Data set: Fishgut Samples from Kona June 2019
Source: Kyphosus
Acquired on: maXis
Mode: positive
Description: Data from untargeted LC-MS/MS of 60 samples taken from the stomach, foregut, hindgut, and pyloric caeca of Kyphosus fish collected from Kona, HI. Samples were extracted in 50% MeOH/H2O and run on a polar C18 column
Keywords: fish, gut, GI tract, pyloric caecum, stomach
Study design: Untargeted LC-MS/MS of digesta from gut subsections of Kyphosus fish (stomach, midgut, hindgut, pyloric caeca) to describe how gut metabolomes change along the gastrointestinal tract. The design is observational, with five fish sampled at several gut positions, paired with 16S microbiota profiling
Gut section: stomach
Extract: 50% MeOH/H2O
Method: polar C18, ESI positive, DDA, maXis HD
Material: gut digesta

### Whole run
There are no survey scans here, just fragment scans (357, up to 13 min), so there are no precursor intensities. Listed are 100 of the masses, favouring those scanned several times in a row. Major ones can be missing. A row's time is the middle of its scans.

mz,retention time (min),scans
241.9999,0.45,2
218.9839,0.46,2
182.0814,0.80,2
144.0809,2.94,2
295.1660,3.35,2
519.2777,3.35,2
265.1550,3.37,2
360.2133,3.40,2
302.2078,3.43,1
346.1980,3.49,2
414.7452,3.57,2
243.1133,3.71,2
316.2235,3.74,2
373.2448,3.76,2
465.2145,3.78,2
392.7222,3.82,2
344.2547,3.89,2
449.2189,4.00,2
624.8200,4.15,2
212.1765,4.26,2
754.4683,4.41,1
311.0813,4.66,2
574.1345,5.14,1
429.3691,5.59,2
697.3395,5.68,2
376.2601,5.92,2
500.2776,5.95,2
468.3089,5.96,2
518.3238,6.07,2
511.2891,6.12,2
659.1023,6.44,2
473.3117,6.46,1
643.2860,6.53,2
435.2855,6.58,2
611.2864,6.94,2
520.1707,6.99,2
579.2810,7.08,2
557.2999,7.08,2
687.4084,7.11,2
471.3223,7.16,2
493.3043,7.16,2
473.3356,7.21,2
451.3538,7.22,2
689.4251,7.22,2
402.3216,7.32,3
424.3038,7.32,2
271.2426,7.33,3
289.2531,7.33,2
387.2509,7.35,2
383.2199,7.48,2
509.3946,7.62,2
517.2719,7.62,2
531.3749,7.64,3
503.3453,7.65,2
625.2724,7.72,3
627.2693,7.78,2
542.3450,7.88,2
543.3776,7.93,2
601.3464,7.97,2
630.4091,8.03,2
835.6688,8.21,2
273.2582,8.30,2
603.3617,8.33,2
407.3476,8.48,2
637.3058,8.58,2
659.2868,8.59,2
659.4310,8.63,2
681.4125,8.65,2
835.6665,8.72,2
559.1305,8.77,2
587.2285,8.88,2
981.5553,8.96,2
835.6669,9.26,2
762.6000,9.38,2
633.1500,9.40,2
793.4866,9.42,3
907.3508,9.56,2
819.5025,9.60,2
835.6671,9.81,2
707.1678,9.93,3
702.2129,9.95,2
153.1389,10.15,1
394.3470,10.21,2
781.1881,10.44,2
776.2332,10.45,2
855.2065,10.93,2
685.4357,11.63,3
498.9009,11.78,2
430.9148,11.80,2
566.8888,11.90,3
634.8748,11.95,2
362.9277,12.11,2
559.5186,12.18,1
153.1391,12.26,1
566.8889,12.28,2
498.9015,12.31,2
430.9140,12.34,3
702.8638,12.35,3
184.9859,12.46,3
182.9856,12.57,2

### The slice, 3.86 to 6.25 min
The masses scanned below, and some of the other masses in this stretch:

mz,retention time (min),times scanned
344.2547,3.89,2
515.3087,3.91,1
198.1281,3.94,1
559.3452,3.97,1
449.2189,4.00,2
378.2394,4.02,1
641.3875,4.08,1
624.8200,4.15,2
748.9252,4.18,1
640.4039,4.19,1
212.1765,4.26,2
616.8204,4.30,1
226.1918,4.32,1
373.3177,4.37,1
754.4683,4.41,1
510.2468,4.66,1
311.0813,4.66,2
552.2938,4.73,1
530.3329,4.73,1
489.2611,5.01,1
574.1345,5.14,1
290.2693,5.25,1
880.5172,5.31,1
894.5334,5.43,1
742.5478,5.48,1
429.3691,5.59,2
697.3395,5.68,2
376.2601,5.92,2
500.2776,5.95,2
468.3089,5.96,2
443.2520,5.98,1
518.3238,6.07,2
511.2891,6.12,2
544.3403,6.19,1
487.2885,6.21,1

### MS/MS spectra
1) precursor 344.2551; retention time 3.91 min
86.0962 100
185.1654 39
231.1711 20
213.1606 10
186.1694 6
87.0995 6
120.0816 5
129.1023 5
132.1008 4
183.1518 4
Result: Tentatively Val-Leu-Ile, CCC(C)C(NC(=O)C(CC(C)C)NC(=O)C(N)C(C)C)C(=O)O or a related isomer (C17H33N3O4, [M+H]+). Confidence 0.51. Likely class: Polypeptides.
Assigned peaks: 86.0962 C5H12N+; 120.0816 C8H10N+; 129.1023 C6H13N2O+; 185.1654 C10H21N2O+; 213.1606 C11H21N2O2+; 231.1711 C11H23N2O3+

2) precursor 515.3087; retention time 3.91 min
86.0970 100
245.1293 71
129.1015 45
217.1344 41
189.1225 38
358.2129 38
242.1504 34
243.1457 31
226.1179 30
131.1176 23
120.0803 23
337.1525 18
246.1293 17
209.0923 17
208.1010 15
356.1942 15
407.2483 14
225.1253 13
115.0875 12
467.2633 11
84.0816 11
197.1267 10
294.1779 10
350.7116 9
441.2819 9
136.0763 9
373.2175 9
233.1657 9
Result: By mass alone: 136.0763 C8H10NO+, 120.0803 C8H10N+, 115.0875 C5H11N2O+, 86.0970 C5H12N+, 84.0816 C5H10N+.

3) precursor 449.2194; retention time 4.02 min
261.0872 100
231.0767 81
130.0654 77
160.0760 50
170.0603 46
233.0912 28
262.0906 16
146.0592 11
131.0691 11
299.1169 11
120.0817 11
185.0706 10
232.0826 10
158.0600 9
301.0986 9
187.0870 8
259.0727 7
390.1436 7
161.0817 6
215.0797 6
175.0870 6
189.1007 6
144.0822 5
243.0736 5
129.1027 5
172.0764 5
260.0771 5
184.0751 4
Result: Ion formula probably C25H29N4O4+. Confidence 0.58.
Assigned peaks: 120.0817 C8H10N+; 129.1027 C6H13N2O+; 130.0654 C9H8N+; 158.0600 C10H8NO+; 160.0760 C10H10NO+; 170.0603 C11H8NO+; 172.0764 C11H10NO+; 175.0870 C10H11N2O+; 184.0751 C12H10NO+; 185.0706 C11H9N2O+; 187.0870 C11H11N2O+; 231.0767 C12H11N2O3+; 233.0912 C12H13N2O3+; 259.0727 C13H11N2O4+; 261.0872 C13H13N2O4+; 299.1169 C20H15N2O+; 301.0986 C19H13N2O2+; 390.1436 C22H20N3O4+ (loss of C3H9N)
Chance of each structure for C25H28N4O4 [M+H]+: C[N+](C)(C)C(Cc1c[nH]c2c(O)cccc12)C(=O)NC(Cc1c[nH]c2ccccc12)C(=O)[O-], p=0.17; C[N+](C)(C)C(Cc1c[nH]c2c(O)cccc12)C(=O)NC(Cc1cc2ccccc2[nH]1)C(=O)[O-], p=0.06; something else, p=0.77

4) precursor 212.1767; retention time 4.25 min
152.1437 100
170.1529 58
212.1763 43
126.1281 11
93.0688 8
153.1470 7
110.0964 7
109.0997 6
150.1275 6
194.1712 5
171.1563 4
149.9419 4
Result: Ion formula probably C11H22N3O+. The call may need more than this one scan. Confidence 0.82.
Assigned peaks: 110.0964 C7H12N+; 126.1281 C8H16N+ (loss of C3H6N2O); 150.1275 C10H16N+ (loss of CH6N2O); 152.1437 C10H18N+ (loss of CH4N2O); 212.1763 C11H22N3O+ (precursor)

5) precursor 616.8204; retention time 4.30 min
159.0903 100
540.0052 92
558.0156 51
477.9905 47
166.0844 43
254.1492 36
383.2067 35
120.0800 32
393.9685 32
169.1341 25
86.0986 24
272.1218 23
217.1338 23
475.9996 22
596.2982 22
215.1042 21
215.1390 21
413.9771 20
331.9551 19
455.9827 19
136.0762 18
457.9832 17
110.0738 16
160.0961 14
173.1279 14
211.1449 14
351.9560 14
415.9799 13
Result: By mass alone: 169.1341 C9H17N2O+, 136.0762 C8H10NO+, 120.0800 C8H10N+.

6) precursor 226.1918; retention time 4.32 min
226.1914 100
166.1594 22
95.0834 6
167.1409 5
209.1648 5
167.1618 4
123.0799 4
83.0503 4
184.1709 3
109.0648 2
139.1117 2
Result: Ion formula probably C12H24N3O+. Confidence 0.66.
Assigned peaks: 109.0648 C7H9O+; 123.0799 C8H11O+; 139.1117 C9H15O+ (loss of C3H9N3); 166.1594 C11H20N+ (loss of CH4N2O); 209.1648 C12H21N2O+ (loss of NH3); 226.1914 C12H24N3O+ (precursor)

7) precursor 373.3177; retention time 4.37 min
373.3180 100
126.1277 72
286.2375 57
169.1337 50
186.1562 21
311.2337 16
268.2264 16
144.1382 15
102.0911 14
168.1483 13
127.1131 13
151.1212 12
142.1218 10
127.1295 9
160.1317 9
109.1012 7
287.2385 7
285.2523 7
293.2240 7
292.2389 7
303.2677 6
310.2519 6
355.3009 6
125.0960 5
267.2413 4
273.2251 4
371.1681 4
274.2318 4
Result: By mass alone: 126.1277 C8H16N+, 109.1012 C8H13+.

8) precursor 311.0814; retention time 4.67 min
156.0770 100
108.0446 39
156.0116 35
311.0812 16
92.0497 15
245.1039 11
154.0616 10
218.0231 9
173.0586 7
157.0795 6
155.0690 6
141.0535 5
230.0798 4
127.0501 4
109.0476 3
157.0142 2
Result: Likely Sulfadimethoxine, COc1cc(NS(=O)(=O)c2ccc(N)cc2)nc(OC)n1 (C12H14N4O4S, [M+H]+). Confidence 0.79. Likely class: Benzene and substituted derivatives.
Assigned peaks: 92.0497 C6H6N+; 108.0446 C6H6NO+; 154.0616 C6H8N3O2+; 156.0116 C6H6NO2S+; 156.0770 C6H10N3O2+; 218.0231 C6H8N3O4S+ (loss of C6H7N); 245.1039 C12H13N4O2+ (loss of H2O2S); 311.0812 C12H15N4O4S+ (precursor)
Chance of each structure for C12H14N4O4S [M+H]+: Sulfadimethoxine, COc1cc(NS(=O)(=O)c2ccc(N)cc2)nc(OC)n1, p=0.79; sulphamoprine, COc1cc(OC)nc(NS(=O)(=O)c2ccc(N)cc2)n1, p=0.09; Sulfadoxine, COc1ncnc(NS(=O)(=O)c2ccc(N)cc2)c1OC, p=0.05; something else, p=0.07

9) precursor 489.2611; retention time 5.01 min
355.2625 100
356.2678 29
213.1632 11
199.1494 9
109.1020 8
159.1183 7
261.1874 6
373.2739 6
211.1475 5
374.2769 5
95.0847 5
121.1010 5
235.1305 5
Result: C24H42O8P+; most likely C24H41O8P as [M+H]+. No structure assigned.

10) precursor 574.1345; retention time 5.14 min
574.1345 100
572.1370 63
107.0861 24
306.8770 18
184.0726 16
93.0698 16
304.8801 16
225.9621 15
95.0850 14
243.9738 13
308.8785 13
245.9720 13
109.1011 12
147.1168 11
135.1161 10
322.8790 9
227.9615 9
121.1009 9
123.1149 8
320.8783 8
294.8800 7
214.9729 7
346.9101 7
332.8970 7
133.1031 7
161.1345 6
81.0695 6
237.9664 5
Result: By mass alone: 147.1168 C11H15+, 135.1161 C10H15+, 121.1009 C9H13+, 109.1011 C8H13+, 107.0861 C8H11+, 95.0850 C7H11+, 93.0698 C7H9+, 81.0695 C6H9+.

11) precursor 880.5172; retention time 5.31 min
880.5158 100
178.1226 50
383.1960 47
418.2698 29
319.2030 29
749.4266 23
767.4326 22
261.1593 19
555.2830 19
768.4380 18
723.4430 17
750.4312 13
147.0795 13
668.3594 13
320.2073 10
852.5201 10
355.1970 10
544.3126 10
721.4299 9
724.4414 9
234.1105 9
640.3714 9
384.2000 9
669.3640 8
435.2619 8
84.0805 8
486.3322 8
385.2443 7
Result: Ion formula probably C46H70N7O10+. Confidence 0.63. Likely class: Carboxylic acids and derivatives.
Assigned peaks: 84.0805 C5H10N+; 147.0795 C8H9N3+•; 178.1226 C11H16NO+; 234.1105 C9H12N7O+; 261.1593 C15H21N2O2+; 319.2030 C18H27N2O3+; 383.1960 C22H27N2O4+; 435.2619 C22H35N4O5+; 640.3714 C34H50N5O7+; 668.3594 C30H50N7O10+; 723.4430 C39H59N6O7+; 767.4326 C40H59N6O9+; 768.4380 C44H58N5O7+; 852.5201 C45H70N7O9+ (loss of CO); 880.5158 C46H70N7O10+ (precursor)

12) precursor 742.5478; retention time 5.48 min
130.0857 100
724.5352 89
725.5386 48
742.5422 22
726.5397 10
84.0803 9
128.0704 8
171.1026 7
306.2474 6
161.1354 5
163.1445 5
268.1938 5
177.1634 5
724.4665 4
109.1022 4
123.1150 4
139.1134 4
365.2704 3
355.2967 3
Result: Neutral losses: H2O to 724.5352. By mass alone: 171.1026 C9H15O3+, 84.0803 C5H10N+.

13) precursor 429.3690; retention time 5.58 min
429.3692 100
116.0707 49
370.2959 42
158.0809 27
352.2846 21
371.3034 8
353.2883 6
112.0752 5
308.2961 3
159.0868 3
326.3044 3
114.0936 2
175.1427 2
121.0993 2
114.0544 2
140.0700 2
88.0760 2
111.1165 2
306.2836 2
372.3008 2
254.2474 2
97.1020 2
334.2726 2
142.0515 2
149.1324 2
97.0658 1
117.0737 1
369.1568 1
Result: Ion formula probably C24H49N2O4+. Confidence 0.69. Likely class: Carboxylic acids and derivatives.
Assigned peaks: 112.0752 C6H10NO+; 114.0544 C5H8NO2+; 116.0707 C5H10NO2+; 158.0809 C7H12NO3+; 308.2961 C20H38NO+; 326.3044 C20H40NO2+; 352.2846 C21H38NO3+; 370.2959 C21H40NO4+ (loss of C3H9N); 429.3692 C24H49N2O4+ (precursor)

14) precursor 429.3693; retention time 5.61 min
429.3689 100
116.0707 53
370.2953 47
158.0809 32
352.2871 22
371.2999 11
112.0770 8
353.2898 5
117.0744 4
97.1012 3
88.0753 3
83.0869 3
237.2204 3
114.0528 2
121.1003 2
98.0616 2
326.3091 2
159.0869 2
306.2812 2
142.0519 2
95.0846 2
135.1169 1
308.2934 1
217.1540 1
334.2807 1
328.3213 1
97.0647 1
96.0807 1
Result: Tentative formulas, best first: C24H49N2O4+ 0.59. Top candidate: [M+H]+ of C24H48N2O4. Assuming C24H49N2O4+: fragment formulas: 370.2953 C21H40NO4+, 237.2204 C16H29O+, 158.0809 C7H12NO3+, 116.0707 C5H10NO2+, 97.1012 C7H13+, 88.0753 C4H10NO+. Neutral losses: C3H9N to 370.2953.

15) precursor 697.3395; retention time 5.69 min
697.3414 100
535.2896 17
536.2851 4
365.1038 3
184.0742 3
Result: C33H54NaO14+; most likely C33H54O14 as [M+Na]+. No structure assigned. A better scan would help confirm this. Confidence 0.73.
Assigned peaks: 536.2851 C25H44O12+•; 697.3414 C33H54NaO14+ (precursor)

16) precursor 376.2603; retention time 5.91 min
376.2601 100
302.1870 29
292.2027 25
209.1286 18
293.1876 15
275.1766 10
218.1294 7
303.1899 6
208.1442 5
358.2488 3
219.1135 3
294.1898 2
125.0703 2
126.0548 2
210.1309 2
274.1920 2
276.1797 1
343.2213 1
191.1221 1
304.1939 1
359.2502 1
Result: Likely CC(C)(C)C(=O)Nc1cc(NC(=O)C(C)(C)C)cc(NC(=O)C(C)(C)C)c1 (C21H33N3O3, [M+H]+). Confidence 0.71. Likely class: Benzene and substituted derivatives.
Assigned peaks: 125.0703 C6H9N2O+; 126.0548 C6H8NO2+; 208.1442 C11H18N3O+; 209.1286 C11H17N2O2+; 218.1294 C12H16N3O+; 219.1135 C12H15N2O2+; 274.1920 C16H24N3O+; 275.1766 C16H23N2O2+; 292.2027 C16H26N3O2+ (loss of C5H8O); 293.1876 C16H25N2O3+ (loss of C5H9N); 302.1870 C17H24N3O2+ (loss of C4H10O); 358.2488 C21H32N3O2+ (loss of H2O); 376.2601 C21H34N3O3+ (precursor)
Chance of each structure for C21H33N3O3 [M+H]+: CC(C)(C)C(=O)Nc1cc(NC(=O)C(C)(C)C)cc(NC(=O)C(C)(C)C)c1, p=0.71; something else, p=0.29

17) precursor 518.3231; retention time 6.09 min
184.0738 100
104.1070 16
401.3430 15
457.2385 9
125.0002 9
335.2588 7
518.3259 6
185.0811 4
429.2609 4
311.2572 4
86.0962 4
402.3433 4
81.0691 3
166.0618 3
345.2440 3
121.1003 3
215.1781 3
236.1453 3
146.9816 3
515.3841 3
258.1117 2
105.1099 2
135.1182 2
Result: Likely the lipid LPC 18:3 (C26H48NO7P, [M+H]+). Confidence 0.81.
Assigned peaks: 104.1070 C5H14NO+; 125.0002 C2H6O4P+; 184.0738 C5H15NO4P+; 185.0811 C9H13O4+; 335.2588 C21H35O3+; 518.3259 C26H49NO7P+ (precursor)

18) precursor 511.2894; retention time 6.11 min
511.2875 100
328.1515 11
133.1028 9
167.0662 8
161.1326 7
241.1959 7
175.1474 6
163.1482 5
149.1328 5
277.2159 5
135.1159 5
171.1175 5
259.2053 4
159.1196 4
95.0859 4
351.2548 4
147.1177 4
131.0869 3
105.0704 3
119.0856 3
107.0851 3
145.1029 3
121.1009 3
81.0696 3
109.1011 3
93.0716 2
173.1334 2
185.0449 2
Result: By mass alone: 173.1334 C13H17+, 171.1175 C13H15+, 163.1482 C12H19+, 161.1326 C12H17+, 149.1328 C11H17+, 147.1177 C11H15+, 121.1009 C9H13+, 119.0856 C9H11+, 109.1011 C8H13+, 107.0851 C8H11+, 105.0704 C8H9+, 95.0859 C7H11+, 81.0696 C6H9+.

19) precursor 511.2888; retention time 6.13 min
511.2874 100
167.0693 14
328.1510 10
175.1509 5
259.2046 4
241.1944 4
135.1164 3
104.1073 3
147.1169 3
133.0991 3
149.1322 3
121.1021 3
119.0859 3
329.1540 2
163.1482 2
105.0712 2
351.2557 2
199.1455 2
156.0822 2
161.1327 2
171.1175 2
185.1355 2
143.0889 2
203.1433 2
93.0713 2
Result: By mass alone: 171.1175 C13H15+, 163.1482 C12H19+, 161.1327 C12H17+, 149.1322 C11H17+, 147.1169 C11H15+, 135.1164 C10H15+, 121.1021 C9H13+, 119.0859 C9H11+, 104.1073 C5H14NO+.

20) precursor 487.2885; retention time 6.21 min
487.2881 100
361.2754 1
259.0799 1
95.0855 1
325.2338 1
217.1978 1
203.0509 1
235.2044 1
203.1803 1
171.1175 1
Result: Ion formula probably C23H44NaO9+. Confidence 0.59.
Assigned peaks: 95.0855 C7H11+; 171.1175 C13H15+; 203.1803 C15H23+; 235.2044 C14H28NaO+; 259.0799 C9H16NaO7+; 325.2338 C17H34NaO4+; 487.2881 C23H44NaO9+ (precursor)

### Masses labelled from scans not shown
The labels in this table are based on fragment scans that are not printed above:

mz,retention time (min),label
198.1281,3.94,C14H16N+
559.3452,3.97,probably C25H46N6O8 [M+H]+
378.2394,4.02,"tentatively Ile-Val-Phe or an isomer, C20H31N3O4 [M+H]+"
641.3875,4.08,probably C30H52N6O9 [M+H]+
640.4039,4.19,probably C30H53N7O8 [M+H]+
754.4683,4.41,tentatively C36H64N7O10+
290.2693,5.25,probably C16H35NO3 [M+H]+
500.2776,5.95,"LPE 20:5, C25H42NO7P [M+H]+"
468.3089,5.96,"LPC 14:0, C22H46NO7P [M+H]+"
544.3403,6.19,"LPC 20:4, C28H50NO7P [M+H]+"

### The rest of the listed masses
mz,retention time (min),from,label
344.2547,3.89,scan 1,"tentatively Val-Leu-Ile or an isomer, C17H33N3O4 [M+H]+"
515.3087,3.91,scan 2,unassigned
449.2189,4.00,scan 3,tentatively C25H29N4O4+
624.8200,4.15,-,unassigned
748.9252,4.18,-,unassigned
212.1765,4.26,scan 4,tentatively C11H22N3O+
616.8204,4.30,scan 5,unassigned
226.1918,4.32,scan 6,tentatively C12H24N3O+
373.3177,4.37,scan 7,unassigned
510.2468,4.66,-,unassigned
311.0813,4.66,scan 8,"likely Sulfadimethoxine, C12H14N4O4S [M+H]+, often an added standard"
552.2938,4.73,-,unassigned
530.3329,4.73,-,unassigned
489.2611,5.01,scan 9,probably C24H41O8P [M+H]+
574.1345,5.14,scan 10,unassigned
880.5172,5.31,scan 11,tentatively C46H70N7O10+
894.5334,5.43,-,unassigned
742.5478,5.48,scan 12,unassigned
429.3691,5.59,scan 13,tentatively C24H49N2O4+
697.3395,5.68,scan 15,probably C33H54O14 [M+Na]+
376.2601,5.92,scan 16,"likely CC(C)(C)C(=O)Nc1cc(NC(=O)C(C)(C)C)cc(NC(=O)C(C)(C)C)c1, C21H33N3O3 [M+H]+, usually a lab contaminant"
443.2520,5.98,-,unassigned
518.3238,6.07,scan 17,"likely LPC 18:3, C26H48NO7P [M+H]+"
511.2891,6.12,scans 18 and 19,unassigned
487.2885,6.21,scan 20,tentatively C23H44NaO9+